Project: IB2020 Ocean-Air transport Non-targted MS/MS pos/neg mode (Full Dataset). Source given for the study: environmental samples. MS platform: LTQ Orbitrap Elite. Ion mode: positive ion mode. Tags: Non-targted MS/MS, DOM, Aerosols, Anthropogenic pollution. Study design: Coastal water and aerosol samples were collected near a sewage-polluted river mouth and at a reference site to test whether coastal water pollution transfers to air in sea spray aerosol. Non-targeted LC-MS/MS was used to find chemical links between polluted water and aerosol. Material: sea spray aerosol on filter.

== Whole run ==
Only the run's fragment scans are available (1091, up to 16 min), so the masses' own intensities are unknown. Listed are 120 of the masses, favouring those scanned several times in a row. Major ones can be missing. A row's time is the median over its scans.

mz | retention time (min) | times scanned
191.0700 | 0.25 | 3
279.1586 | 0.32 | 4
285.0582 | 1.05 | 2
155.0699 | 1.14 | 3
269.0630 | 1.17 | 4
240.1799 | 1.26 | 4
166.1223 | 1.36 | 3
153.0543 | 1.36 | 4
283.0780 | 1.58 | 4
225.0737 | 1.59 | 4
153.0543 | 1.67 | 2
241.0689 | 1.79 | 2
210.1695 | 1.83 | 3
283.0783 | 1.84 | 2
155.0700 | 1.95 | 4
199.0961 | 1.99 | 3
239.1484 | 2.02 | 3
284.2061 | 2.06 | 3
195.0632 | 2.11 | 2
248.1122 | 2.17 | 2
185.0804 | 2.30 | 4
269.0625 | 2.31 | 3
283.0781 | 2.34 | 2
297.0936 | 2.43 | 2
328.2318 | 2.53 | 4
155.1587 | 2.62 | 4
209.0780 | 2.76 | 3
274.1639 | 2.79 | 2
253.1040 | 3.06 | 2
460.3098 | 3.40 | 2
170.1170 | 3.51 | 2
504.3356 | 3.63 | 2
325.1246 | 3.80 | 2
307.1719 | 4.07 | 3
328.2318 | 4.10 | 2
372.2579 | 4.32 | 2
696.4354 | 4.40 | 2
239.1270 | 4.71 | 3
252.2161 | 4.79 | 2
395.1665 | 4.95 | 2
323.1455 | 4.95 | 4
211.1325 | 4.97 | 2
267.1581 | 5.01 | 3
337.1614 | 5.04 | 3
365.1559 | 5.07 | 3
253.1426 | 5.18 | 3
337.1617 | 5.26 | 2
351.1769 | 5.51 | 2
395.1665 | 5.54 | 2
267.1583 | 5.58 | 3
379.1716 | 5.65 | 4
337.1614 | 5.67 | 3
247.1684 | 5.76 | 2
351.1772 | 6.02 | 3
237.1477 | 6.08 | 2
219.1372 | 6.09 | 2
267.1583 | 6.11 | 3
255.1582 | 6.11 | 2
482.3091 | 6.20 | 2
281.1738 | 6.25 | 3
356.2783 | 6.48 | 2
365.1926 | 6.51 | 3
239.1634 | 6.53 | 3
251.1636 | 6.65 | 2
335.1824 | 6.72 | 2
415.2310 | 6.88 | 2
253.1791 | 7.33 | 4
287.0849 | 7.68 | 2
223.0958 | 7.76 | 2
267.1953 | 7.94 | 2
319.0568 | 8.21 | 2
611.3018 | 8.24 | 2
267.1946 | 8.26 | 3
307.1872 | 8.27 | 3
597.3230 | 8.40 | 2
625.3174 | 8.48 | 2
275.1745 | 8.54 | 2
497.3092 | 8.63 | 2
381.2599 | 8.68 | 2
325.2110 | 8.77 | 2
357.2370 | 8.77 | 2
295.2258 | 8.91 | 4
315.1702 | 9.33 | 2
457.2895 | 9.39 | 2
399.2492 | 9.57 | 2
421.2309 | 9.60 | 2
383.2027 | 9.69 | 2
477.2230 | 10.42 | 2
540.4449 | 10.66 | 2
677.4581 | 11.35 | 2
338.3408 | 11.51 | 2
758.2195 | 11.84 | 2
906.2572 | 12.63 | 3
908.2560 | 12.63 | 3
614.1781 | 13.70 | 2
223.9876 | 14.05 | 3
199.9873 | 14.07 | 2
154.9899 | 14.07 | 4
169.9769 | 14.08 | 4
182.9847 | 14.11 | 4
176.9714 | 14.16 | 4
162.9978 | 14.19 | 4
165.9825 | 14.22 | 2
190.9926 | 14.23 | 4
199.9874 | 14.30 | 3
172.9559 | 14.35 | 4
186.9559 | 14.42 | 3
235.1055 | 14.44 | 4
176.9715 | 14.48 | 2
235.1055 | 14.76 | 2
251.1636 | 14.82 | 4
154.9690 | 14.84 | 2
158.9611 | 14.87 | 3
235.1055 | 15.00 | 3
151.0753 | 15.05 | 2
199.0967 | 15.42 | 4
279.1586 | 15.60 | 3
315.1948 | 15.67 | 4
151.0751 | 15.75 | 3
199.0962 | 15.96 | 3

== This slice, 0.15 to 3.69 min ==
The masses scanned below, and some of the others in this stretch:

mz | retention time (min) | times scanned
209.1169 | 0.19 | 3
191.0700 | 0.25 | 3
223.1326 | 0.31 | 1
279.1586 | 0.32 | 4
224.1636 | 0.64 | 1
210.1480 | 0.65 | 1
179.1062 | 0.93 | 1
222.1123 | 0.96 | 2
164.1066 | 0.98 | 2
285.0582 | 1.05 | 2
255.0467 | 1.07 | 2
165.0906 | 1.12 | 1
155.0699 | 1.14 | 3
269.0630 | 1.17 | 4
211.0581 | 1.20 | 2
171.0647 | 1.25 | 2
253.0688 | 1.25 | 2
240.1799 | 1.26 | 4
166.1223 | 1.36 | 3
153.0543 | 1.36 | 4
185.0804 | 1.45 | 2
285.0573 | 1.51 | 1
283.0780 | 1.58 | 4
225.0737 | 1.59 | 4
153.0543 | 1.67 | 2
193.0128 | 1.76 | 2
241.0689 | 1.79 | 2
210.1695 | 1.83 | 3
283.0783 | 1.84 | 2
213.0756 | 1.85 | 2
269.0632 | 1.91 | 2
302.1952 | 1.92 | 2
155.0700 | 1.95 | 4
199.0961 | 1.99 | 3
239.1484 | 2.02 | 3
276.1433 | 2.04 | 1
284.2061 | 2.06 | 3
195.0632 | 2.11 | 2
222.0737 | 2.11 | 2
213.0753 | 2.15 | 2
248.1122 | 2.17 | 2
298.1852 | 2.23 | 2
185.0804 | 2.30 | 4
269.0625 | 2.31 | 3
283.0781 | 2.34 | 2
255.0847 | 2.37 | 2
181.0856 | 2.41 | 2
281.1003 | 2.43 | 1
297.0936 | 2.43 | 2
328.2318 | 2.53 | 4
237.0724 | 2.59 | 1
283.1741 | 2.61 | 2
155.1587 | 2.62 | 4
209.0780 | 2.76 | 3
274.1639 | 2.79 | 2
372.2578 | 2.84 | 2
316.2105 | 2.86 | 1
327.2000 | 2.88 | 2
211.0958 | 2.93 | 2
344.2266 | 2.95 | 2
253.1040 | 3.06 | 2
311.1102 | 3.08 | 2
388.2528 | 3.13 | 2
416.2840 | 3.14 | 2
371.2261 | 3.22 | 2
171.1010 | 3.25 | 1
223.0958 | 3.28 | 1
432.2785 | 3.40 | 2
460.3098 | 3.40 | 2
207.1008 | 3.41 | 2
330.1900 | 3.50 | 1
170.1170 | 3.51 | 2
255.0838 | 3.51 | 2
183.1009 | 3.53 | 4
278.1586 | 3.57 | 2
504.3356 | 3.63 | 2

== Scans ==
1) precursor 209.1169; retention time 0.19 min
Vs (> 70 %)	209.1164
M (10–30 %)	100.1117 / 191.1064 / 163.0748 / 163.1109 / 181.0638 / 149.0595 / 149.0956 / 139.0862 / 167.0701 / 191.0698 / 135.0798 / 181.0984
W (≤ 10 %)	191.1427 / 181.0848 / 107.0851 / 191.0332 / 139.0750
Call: Ion formula probably C12H17O3+. (p = 0.81).
Assigned peaks:
m/z 107.0851 C8H11+
m/z 135.0798 C9H11O+ (C3H6O2 lost)
m/z 139.0750 C8H11O2+ (C4H6O lost)
m/z 149.0595 C9H9O2+ (C3H8O lost)
m/z 149.0956 C10H13O+ (C2H4O2 lost)
m/z 163.0748 C10H11O2+ (C2H6O lost)
m/z 163.1109 C11H15O+ (CH2O2 lost)
m/z 167.0701 C9H11O3+ (C3H6 lost)
m/z 181.0848 C10H13O3+ (C2H4 lost)
m/z 191.1064 C12H15O2+ (H2O lost)
m/z 209.1164 precursor

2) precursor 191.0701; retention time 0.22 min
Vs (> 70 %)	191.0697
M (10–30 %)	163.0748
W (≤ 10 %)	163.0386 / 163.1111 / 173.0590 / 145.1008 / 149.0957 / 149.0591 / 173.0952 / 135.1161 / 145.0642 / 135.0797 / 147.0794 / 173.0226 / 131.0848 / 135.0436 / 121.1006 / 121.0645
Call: Ion formula probably C11H11O3+. (p = 0.82).
Assigned peaks:
m/z 121.0645 C8H9O+ (C3H2O2 lost)
m/z 135.0436 C8H7O2+ (C3H4O lost)
m/z 135.0797 C9H11O+ (C2O2 lost)
m/z 145.0642 C10H9O+ (CH2O2 lost)
m/z 147.0794 C10H11O+ (CO2 lost)
m/z 149.0591 C9H9O2+ (C2H2O lost)
m/z 163.0386 C9H7O3+ (C2H4 lost)
m/z 163.0748 C10H11O2+ (CO lost)
m/z 173.0590 C11H9O2+ (H2O lost)
m/z 191.0697 precursor

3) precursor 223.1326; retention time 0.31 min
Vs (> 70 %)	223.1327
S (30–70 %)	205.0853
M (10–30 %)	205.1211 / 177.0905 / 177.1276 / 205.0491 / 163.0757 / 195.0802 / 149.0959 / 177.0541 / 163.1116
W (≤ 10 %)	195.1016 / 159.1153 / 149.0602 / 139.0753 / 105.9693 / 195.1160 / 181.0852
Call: Ion formula C13H19O3+; adduct and structure open.

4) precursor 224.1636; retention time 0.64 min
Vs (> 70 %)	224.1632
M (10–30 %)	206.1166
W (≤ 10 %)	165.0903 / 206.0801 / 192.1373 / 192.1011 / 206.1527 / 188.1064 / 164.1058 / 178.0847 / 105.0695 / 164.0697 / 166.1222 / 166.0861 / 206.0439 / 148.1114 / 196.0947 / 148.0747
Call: Ion formula C13H22NO2+; adduct and structure open.

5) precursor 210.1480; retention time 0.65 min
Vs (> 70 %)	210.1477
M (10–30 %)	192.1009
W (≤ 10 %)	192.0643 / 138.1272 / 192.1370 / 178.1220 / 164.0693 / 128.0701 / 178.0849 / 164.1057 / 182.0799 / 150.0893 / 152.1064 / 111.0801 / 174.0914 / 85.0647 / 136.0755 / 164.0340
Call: Ion formula probably C12H20NO2+.

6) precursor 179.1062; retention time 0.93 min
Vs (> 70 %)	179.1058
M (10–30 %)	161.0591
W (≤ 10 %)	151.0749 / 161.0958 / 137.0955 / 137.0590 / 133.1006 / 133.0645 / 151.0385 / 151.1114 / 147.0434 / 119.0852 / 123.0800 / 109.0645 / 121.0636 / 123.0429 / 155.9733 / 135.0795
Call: Ion formula C11H15O2+; adduct and structure open. (p = 1.00).
Assigned peaks:
m/z 109.0645 C7H9O+ (C4H6O lost)
m/z 119.0852 C9H11+ (C2H4O2 lost)
m/z 121.0636 C8H9O+ (C3H6O lost)
m/z 123.0429 C7H7O2+ (C4H8 lost)
m/z 123.0800 C8H11O+ (C3H4O lost)
m/z 133.0645 C9H9O+ (C2H6O lost)
m/z 133.1006 C10H13+ (CH2O2 lost)
m/z 135.0795 C9H11O+ (C2H4O lost)
m/z 137.0590 C8H9O2+ (C3H6 lost)
m/z 137.0955 C9H13O+ (C2H2O lost)
m/z 151.0749 C9H11O2+ (C2H4 lost)
m/z 151.1114 C10H15O+ (CO lost)
m/z 161.0958 C11H13O+ (H2O lost)
m/z 179.1058 precursor

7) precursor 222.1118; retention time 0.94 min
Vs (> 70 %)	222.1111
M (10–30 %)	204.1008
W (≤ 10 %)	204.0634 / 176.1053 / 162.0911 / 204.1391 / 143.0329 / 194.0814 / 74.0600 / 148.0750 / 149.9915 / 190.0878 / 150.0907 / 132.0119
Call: Ion C12H16NO3+, likely [M+H]+ of C12H15NO3; structure open. A better scan would help confirm this. (p = 0.79).
Assigned peaks:
m/z 74.0600 C3H8NO+
m/z 148.0750 C9H10NO+ (C3H6O2 lost)
m/z 162.0911 C10H12NO+ (C2H4O2 lost)
m/z 176.1053 C11H14NO+ (CH2O2 lost)
m/z 204.1008 C12H14NO2+ (H2O lost)
m/z 222.1111 precursor

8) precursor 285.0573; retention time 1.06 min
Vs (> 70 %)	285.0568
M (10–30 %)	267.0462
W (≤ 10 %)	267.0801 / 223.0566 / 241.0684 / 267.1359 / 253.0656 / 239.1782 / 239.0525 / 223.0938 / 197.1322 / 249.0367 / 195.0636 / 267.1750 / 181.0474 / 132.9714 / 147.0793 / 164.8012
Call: Ion C10H14NaO8+, likely [M+Na]+ of C10H14O8; structure open.

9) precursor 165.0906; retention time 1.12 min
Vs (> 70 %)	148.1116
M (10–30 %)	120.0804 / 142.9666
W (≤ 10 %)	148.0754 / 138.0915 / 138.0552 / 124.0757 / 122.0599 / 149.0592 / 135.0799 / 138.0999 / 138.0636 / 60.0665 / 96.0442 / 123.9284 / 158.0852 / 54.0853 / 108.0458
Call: Small ions: 120.0804 C8H10N+.

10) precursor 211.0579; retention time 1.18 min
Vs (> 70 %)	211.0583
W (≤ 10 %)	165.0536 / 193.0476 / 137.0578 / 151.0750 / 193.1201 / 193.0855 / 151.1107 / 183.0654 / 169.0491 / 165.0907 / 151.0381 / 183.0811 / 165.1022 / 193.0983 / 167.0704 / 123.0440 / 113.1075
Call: Losses from the precursor: H2O to 193.0476, CH2O2 to 165.0536, C2H2O3 to 137.0578. Small ions: 169.0491 C8H9O4+, 151.0750 C9H11O2+.

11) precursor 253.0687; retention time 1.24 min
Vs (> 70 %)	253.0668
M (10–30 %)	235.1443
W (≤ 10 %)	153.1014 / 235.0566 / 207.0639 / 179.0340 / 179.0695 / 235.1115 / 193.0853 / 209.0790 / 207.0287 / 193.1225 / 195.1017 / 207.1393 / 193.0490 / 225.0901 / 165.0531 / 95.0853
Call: Losses from the precursor: CO2 to 209.0790, CH2O2 to 207.0639, C2H2O3 to 179.0695. Small ions: 95.0853 C7H11+.

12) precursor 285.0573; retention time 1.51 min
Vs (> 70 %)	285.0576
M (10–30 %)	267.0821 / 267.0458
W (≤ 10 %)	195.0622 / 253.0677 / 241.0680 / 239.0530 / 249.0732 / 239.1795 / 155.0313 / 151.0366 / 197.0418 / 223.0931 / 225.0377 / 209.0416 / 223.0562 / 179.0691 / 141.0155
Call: Ion formula probably C10H14NaO8+.

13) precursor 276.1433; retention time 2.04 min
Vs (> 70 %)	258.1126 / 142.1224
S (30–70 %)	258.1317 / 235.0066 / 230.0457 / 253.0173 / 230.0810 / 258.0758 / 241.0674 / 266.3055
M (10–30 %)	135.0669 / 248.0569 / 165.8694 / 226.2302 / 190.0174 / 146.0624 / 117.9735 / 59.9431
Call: Losses from the precursor: H2O to 258.1317. Small ions: 142.1224 C8H16NO+.

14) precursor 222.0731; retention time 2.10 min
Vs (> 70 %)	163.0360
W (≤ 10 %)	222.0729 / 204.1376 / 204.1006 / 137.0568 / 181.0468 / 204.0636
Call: Ion formula probably C9H13NNaO4+. (p = 0.67).
Assigned peaks:
m/z 163.0360 C7H8NaO3+ (C2H5NO lost)
m/z 222.0729 precursor

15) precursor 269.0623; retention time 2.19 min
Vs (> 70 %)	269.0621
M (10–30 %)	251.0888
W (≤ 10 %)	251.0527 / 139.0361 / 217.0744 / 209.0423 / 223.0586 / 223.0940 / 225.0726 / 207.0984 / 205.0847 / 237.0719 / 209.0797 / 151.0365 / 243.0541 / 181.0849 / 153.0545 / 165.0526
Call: Ion C10H14NaO7+, likely [M+Na]+ of C10H14O7; structure open.

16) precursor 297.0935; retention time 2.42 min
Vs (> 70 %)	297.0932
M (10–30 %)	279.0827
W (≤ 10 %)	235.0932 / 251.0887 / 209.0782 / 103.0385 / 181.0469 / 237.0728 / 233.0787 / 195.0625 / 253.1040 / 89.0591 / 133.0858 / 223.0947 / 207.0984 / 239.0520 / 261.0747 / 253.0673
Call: Ion C12H18NaO7+, likely [M+Na]+ of C12H18O7; structure open. (p = 0.88).
Assigned peaks:
m/z 89.0591 C4H9O2+
m/z 103.0385 C4H7O3+
m/z 133.0858 C6H13O3+
m/z 181.0469 C7H10NaO4+
m/z 195.0625 C8H12NaO4+
m/z 207.0984 C10H16NaO3+ (C2H2O4 lost)
m/z 209.0782 C9H14NaO4+ (C3H4O3 lost)
m/z 223.0947 C12H15O4+
m/z 235.0932 C11H16NaO4+ (CH2O3 lost)
m/z 237.0728 C10H14NaO5+ (C2H4O2 lost)
m/z 239.0520 C9H12NaO6+ (C3H6O lost)
m/z 251.0887 C11H16NaO5+ (CH2O2 lost)
m/z 253.0673 C10H14NaO6+ (C2H4O lost)
m/z 253.1040 C11H18NaO5+ (CO2 lost)
m/z 279.0827 C12H16NaO6+ (H2O lost)
m/z 297.0932 precursor

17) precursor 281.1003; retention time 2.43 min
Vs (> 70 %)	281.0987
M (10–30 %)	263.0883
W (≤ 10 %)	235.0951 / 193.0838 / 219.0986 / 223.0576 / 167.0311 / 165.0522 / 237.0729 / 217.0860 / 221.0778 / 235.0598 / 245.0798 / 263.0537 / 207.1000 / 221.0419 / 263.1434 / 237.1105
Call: Losses from the precursor: 2 H2O to 245.0798, CH2O2 to 235.0951, C2H2O3 to 207.1000.

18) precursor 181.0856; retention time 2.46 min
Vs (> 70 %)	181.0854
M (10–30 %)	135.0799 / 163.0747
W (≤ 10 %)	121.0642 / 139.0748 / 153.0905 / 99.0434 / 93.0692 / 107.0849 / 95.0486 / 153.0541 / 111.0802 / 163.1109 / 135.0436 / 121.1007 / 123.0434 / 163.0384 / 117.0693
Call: Ion formula C10H13O3+; adduct and structure open. (p = 1.00).
Assigned peaks:
m/z 93.0692 C7H9+ (C3H4O3 lost)
m/z 95.0486 C6H7O+ (C4H6O2 lost)
m/z 99.0434 C5H7O2+ (C5H6O lost)
m/z 107.0849 C8H11+ (C2H2O3 lost)
m/z 111.0802 C7H11O+ (C3H2O2 lost)
m/z 117.0693 C9H9+ (CH2O2 + H2O lost)
m/z 121.0642 C8H9O+ (C2H4O2 lost)
m/z 123.0434 C7H7O2+ (C3H6O lost)
m/z 135.0436 C8H7O2+ (C2H6O lost)
m/z 135.0799 C9H11O+ (CH2O2 lost)
m/z 139.0748 C8H11O2+ (C2H2O lost)
m/z 153.0541 C8H9O3+ (C2H4 lost)
m/z 153.0905 C9H13O2+ (CO lost)
m/z 163.0747 C10H11O2+ (H2O lost)
m/z 181.0854 precursor

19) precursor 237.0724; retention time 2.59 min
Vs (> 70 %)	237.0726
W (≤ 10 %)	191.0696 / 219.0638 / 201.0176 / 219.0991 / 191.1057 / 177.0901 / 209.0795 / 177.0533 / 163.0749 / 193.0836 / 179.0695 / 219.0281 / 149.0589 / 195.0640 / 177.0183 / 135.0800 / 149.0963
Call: Ion C10H14NaO5+, likely [M+Na]+ of C10H14O5; structure open.

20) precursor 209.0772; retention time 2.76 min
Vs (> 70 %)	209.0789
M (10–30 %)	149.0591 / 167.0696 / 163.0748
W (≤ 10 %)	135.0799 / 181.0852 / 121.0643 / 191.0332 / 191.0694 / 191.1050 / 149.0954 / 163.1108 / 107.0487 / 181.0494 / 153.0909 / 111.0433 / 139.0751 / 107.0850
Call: Ion C11H13O4+, likely [M+H]+ of C11H12O4; structure open. (p = 0.71).
Assigned peaks:
m/z 107.0487 C7H7O+
m/z 111.0433 C6H7O2+ (C5H6O2 lost)
m/z 121.0643 C8H9O+ (C3H4O3 lost)
m/z 135.0799 C9H11O+ (C2H2O3 lost)
m/z 149.0591 C9H9O2+ (C2H4O2 lost)
m/z 153.0909 C9H13O2+ (C2O2 lost)
m/z 163.0748 C10H11O2+ (CH2O2 lost)
m/z 167.0696 C9H11O3+ (C2H2O lost)
m/z 181.0494 C9H9O4+ (C2H4 lost)
m/z 181.0852 C10H13O3+ (CO lost)
m/z 191.0694 C11H11O3+ (H2O lost)
m/z 209.0789 precursor

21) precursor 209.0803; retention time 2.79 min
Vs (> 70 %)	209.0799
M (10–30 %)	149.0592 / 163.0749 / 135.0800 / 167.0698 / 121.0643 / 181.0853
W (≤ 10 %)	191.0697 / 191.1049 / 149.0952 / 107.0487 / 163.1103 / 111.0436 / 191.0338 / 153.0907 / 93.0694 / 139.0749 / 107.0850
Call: Ion formula C11H13O4+; adduct and structure open. (p = 1.00).
Assigned peaks:
m/z 93.0694 C7H9+
m/z 107.0487 C7H7O+
m/z 111.0436 C6H7O2+ (C5H6O2 lost)
m/z 121.0643 C8H9O+ (C3H4O3 lost)
m/z 135.0800 C9H11O+ (C2H2O3 lost)
m/z 149.0592 C9H9O2+ (C2H4O2 lost)
m/z 153.0907 C9H13O2+ (C2O2 lost)
m/z 163.0749 C10H11O2+ (CH2O2 lost)
m/z 167.0698 C9H11O3+ (C2H2O lost)
m/z 181.0853 C10H13O3+ (CO lost)
m/z 191.0697 C11H11O3+ (H2O lost)
m/z 209.0799 precursor

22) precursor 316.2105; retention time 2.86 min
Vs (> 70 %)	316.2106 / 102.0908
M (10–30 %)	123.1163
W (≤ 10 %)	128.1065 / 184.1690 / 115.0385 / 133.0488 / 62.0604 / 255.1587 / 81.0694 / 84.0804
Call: Ion C16H30NO5+, likely [M+H]+ of C16H29NO5; structure open. (p = 0.91). Likely class: Fatty Acyls.
Assigned peaks:
m/z 102.0908 C5H12NO+
m/z 123.1163 C9H15+
m/z 128.1065 C7H14NO+
m/z 316.2106 precursor
Structure candidates for C16H29NO5 [M+H]+, most likely first:
COC(=O)CCC(=O)OCCN1C(C)(C)CC(O)CC1(C)C 0.11
CC1(C)CC(OC(=O)CCCC(=O)O)CC(C)(C)N1CCO (in silico) 0.03
COC(=O)CCC(=O)OC1CC(C)(C)N(CCO)C(C)(C)C1 (in silico) 0.03
none of these 0.83

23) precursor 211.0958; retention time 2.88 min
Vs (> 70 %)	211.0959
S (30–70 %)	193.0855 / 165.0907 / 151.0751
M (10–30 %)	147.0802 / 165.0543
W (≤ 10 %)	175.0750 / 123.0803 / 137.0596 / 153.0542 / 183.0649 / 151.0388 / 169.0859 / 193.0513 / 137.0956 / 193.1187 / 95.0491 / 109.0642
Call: Ion C11H15O4+, likely [M+H]+ of C11H14O4; structure open. (p = 0.87).
Assigned peaks:
m/z 95.0491 C6H7O+
m/z 109.0642 C7H9O+
m/z 123.0803 C8H11O+ (C3H4O3 lost)
m/z 137.0596 C8H9O2+ (C3H6O2 lost)
m/z 137.0956 C9H13O+ (C2H2O3 lost)
m/z 147.0802 C10H11O+ (CH2O2 + H2O lost)
m/z 151.0388 C8H7O3+ (C3H8O lost)
m/z 151.0751 C9H11O2+ (C2H4O2 lost)
m/z 153.0542 C8H9O3+ (C3H6O lost)
m/z 165.0543 C9H9O3+ (C2H6O lost)
m/z 165.0907 C10H13O2+ (CH2O2 lost)
m/z 169.0859 C9H13O3+ (C2H2O lost)
m/z 175.0750 C11H11O2+ (2 H2O lost)
m/z 183.0649 C9H11O4+ (C2H4 lost)
m/z 193.0855 C11H13O3+ (H2O lost)
m/z 211.0959 precursor

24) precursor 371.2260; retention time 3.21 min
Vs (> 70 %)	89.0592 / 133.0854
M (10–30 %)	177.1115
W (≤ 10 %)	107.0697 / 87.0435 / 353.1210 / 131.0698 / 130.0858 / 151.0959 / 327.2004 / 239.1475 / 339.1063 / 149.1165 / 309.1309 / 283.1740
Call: Ion formula C16H35O9+; adduct and structure open. (p = 0.99).
Assigned peaks:
m/z 89.0592 C4H9O2+
m/z 107.0697 C4H11O3+
m/z 133.0854 C6H13O3+
m/z 177.1115 C8H17O4+

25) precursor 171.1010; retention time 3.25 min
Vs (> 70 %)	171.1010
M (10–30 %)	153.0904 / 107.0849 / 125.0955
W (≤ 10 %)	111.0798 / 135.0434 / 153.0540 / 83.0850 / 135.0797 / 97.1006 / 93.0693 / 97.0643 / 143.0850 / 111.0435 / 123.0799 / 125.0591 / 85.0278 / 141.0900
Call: Ion formula C9H15O3+; adduct and structure open. (p = 1.00).
Assigned peaks:
m/z 83.0850 C6H11+ (C3H4O3 lost)
m/z 85.0278 C4H5O2+ (C5H10O lost)
m/z 93.0693 C7H9+ (C2H6O3 lost)
m/z 97.0643 C6H9O+ (C3H6O2 lost)
m/z 97.1006 C7H13+ (C2H2O3 lost)
m/z 107.0849 C8H11+ (CH2O2 + H2O lost)
m/z 111.0435 C6H7O2+ (C3H8O lost)
m/z 111.0798 C7H11O+ (C2H4O2 lost)
m/z 123.0799 C8H11O+ (CH4O2 lost)
m/z 125.0591 C7H9O2+ (C2H6O lost)
m/z 125.0955 C8H13O+ (CH2O2 lost)
m/z 135.0797 C9H11O+ (2 H2O lost)
m/z 141.0900 C8H13O2+ (CH2O lost)
m/z 153.0904 C9H13O2+ (H2O lost)
m/z 171.1010 precursor

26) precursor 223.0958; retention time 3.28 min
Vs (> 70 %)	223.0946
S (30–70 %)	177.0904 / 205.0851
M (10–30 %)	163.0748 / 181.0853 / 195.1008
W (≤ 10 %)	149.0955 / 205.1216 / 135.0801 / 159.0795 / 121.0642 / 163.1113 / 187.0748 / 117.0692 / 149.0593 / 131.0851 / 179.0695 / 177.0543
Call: Ion formula C12H15O4+; adduct and structure open. (p = 1.00).
Assigned peaks:
m/z 117.0692 C9H9+
m/z 121.0642 C8H9O+
m/z 131.0851 C10H11+ (C2H4O4 lost)
m/z 135.0801 C9H11O+ (C3H4O3 lost)
m/z 149.0593 C9H9O2+ (C3H6O2 lost)
m/z 149.0955 C10H13O+ (C2H2O3 lost)
m/z 159.0795 C11H11O+ (CH2O2 + H2O lost)
m/z 163.0748 C10H11O2+ (C2H4O2 lost)
m/z 177.0543 C10H9O3+ (C2H6O lost)
m/z 177.0904 C11H13O2+ (CH2O2 lost)
m/z 179.0695 C10H11O3+ (C2H4O lost)
m/z 181.0853 C10H13O3+ (C2H2O lost)
m/z 187.0748 C12H11O2+ (2 H2O lost)
m/z 195.1008 C11H15O3+ (CO lost)
m/z 205.0851 C12H13O3+ (H2O lost)
m/z 223.0946 precursor

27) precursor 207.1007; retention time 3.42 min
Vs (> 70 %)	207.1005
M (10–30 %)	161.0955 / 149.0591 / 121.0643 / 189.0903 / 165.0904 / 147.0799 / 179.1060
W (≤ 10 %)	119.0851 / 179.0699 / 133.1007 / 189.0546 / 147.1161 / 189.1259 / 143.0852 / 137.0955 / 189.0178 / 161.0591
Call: Ion formula C12H15O3+; adduct and structure open. (p = 0.99).
Assigned peaks:
m/z 119.0851 C9H11+ (C3H4O3 lost)
m/z 121.0643 C8H9O+ (C4H6O2 lost)
m/z 133.1007 C10H13+ (C2H2O3 lost)
m/z 137.0955 C9H13O+ (C3H2O2 lost)
m/z 143.0852 C11H11+ (CH2O2 + H2O lost)
m/z 147.0799 C10H11O+ (C2H4O2 lost)
m/z 149.0591 C9H9O2+ (C3H6O lost)
m/z 161.0591 C10H9O2+ (C2H6O lost)
m/z 161.0955 C11H13O+ (CH2O2 lost)
m/z 165.0904 C10H13O2+ (C2H2O lost)
m/z 179.0699 C10H11O3+ (C2H4 lost)
m/z 179.1060 C11H15O2+ (CO lost)
m/z 189.0903 C12H13O2+ (H2O lost)
m/z 207.1005 precursor

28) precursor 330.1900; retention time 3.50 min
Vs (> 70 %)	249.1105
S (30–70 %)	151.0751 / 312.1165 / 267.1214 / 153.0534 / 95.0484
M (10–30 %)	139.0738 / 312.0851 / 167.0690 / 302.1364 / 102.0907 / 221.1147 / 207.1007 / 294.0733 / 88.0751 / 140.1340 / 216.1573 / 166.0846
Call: Ion formula C16H28NO6+; adduct and structure open. (p = 0.92).
Assigned peaks:
m/z 88.0751 C4H10NO+
m/z 95.0484 C6H7O+
m/z 102.0907 C5H12NO+
m/z 139.0738 C8H11O2+
m/z 151.0751 C9H11O2+
m/z 153.0534 C8H9O3+
m/z 166.0846 C9H12NO2+
m/z 167.0690 C9H11O3+
m/z 249.1105 C14H17O4+
m/z 267.1214 C14H19O5+

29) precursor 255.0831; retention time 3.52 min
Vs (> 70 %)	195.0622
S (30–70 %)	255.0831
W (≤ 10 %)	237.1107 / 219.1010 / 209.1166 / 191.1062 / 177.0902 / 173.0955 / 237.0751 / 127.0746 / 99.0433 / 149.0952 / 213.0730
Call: Ion C10H16NaO6+, likely [M+Na]+ of C10H16O6; structure open. (p = 0.98).
Assigned peaks:
m/z 195.0622 C8H12NaO4+ (C2H4O2 lost)
m/z 255.0831 precursor
Structure candidates for C10H16O6 [M+Na]+, most likely first:
4-acetyloxyoctanedioic acid, CC(=O)OC(CCCC(=O)O)CCC(=O)O 0.09
3-(2-acetyloxypropan-2-yl)pentanedioic acid, CC(=O)OC(C)(C)C(CC(=O)O)CC(=O)O 0.04
none of these 0.87

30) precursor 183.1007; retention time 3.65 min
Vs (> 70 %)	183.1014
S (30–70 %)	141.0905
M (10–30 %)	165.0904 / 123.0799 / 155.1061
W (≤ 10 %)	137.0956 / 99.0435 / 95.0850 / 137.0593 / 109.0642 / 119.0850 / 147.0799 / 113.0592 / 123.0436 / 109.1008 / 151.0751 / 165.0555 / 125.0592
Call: Ion formula C10H15O3+; adduct and structure open. (p = 1.00).
Assigned peaks:
m/z 95.0850 C7H11+ (C3H4O3 lost)
m/z 99.0435 C5H7O2+ (C5H8O lost)
m/z 109.0642 C7H9O+ (C3H6O2 lost)
m/z 109.1008 C8H13+ (C2H2O3 lost)
m/z 113.0592 C6H9O2+ (C4H6O lost)
m/z 119.0850 C9H11+ (CH2O2 + H2O lost)
m/z 123.0436 C7H7O2+ (C3H8O lost)
m/z 123.0799 C8H11O+ (C2H4O2 lost)
m/z 137.0593 C8H9O2+ (C2H6O lost)
m/z 137.0956 C9H13O+ (CH2O2 lost)
m/z 141.0905 C8H13O2+ (C2H2O lost)
m/z 147.0799 C10H11O+ (2 H2O lost)
m/z 151.0751 C9H11O2+ (CH4O lost)
m/z 155.1061 C9H15O2+ (CO lost)
m/z 165.0904 C10H13O2+ (H2O lost)
m/z 183.1014 precursor

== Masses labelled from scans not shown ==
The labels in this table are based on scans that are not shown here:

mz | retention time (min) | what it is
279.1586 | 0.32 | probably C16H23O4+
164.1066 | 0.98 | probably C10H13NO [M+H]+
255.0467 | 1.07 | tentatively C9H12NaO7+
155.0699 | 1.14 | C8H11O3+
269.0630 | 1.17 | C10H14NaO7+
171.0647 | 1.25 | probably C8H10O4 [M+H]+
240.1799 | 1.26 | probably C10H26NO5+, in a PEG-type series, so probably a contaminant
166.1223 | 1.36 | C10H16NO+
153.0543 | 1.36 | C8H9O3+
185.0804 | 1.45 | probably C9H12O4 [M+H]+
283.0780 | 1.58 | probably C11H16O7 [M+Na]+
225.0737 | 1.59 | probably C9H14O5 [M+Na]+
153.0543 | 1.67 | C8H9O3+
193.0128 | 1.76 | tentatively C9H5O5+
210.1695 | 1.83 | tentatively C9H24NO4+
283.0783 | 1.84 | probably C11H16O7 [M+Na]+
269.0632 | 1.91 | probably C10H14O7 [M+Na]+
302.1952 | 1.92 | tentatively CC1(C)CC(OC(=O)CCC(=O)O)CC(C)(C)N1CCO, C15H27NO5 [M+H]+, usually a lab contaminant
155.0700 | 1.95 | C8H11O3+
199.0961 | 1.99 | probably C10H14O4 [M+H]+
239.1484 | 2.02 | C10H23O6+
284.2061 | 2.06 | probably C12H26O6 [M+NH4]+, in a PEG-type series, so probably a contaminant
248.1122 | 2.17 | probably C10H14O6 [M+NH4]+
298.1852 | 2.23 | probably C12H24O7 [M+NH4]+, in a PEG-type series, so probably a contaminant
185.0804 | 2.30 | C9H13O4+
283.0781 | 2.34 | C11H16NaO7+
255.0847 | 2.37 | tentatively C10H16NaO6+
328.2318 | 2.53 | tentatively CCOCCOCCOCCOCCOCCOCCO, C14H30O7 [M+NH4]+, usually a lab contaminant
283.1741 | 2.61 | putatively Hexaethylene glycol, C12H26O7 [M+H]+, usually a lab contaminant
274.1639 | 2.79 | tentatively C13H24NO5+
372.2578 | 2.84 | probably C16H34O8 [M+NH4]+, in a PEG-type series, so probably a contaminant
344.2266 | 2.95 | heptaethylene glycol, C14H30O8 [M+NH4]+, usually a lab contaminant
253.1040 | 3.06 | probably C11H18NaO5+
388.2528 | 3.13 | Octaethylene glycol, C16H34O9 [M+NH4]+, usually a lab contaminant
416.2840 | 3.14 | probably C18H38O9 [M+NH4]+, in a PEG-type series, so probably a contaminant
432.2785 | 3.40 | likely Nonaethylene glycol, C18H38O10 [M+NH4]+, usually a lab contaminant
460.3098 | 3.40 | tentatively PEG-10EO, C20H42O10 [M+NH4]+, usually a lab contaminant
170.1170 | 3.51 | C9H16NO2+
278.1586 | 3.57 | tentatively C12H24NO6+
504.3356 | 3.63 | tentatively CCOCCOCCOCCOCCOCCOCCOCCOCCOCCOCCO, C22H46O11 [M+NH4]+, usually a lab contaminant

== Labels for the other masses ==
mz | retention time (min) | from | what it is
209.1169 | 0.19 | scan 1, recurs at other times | tentatively C12H17O3+ (perhaps background, or a peak's tail)
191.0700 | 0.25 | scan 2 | tentatively C11H11O3+
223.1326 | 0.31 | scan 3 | probably C13H19O3+
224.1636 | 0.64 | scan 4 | probably C13H22NO2+
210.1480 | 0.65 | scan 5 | tentatively C12H20NO2+
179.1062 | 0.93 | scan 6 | C11H15O2+
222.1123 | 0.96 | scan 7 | probably C12H15NO3 [M+H]+
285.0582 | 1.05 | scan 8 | probably C10H14O8 [M+Na]+
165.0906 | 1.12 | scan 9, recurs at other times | unlabelled (perhaps background, or a peak's tail)
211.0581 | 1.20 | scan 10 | unlabelled
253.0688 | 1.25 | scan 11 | unlabelled
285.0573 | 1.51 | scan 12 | tentatively C10H14NaO8+
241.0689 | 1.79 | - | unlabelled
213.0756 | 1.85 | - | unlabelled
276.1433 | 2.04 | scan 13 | unlabelled
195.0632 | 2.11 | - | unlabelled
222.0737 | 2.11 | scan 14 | tentatively C9H13NNaO4+
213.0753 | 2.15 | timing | probably [M+H-H2O]+ of the molecule that gives 248.1122 (C10H14O6)
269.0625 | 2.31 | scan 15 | probably C10H14O7 [M+Na]+
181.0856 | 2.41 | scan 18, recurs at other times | C10H13O3+ (perhaps background, or a peak's tail)
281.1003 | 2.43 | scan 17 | unlabelled
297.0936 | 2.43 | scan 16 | probably C12H18O7 [M+Na]+
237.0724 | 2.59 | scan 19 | probably C10H14O5 [M+Na]+
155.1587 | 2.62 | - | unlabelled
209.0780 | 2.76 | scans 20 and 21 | probably C11H12O4 [M+H]+
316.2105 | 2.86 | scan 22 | probably C16H29NO5 [M+H]+
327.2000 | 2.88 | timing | probably [M+H]+ of the molecule that gives 344.2266 (heptaethylene glycol), usually a lab contaminant
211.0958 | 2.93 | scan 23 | probably C11H14O4 [M+H]+
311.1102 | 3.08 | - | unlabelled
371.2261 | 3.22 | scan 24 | C16H35O9+, in a PEG-type series, so probably a contaminant
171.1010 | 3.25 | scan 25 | C9H15O3+
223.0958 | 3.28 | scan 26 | C12H15O4+
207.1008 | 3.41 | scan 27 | C12H15O3+
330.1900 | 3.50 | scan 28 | C16H28NO6+
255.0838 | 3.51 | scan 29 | probably C10H16O6 [M+Na]+
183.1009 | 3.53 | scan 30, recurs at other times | C10H15O3+ (perhaps background, or a peak's tail)

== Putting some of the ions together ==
- At 2.17 min, 2 masses probably come from one molecule, C10H14O6: 248.1122 [M+NH4]+ and 213.0753 [M+H-H2O]+.
- At 2.95 min, 2 masses probably come from one molecule, heptaethylene glycol (C14H30O8), usually a lab contaminant: 344.2266 [M+NH4]+ and 327.2000 [M+H]+.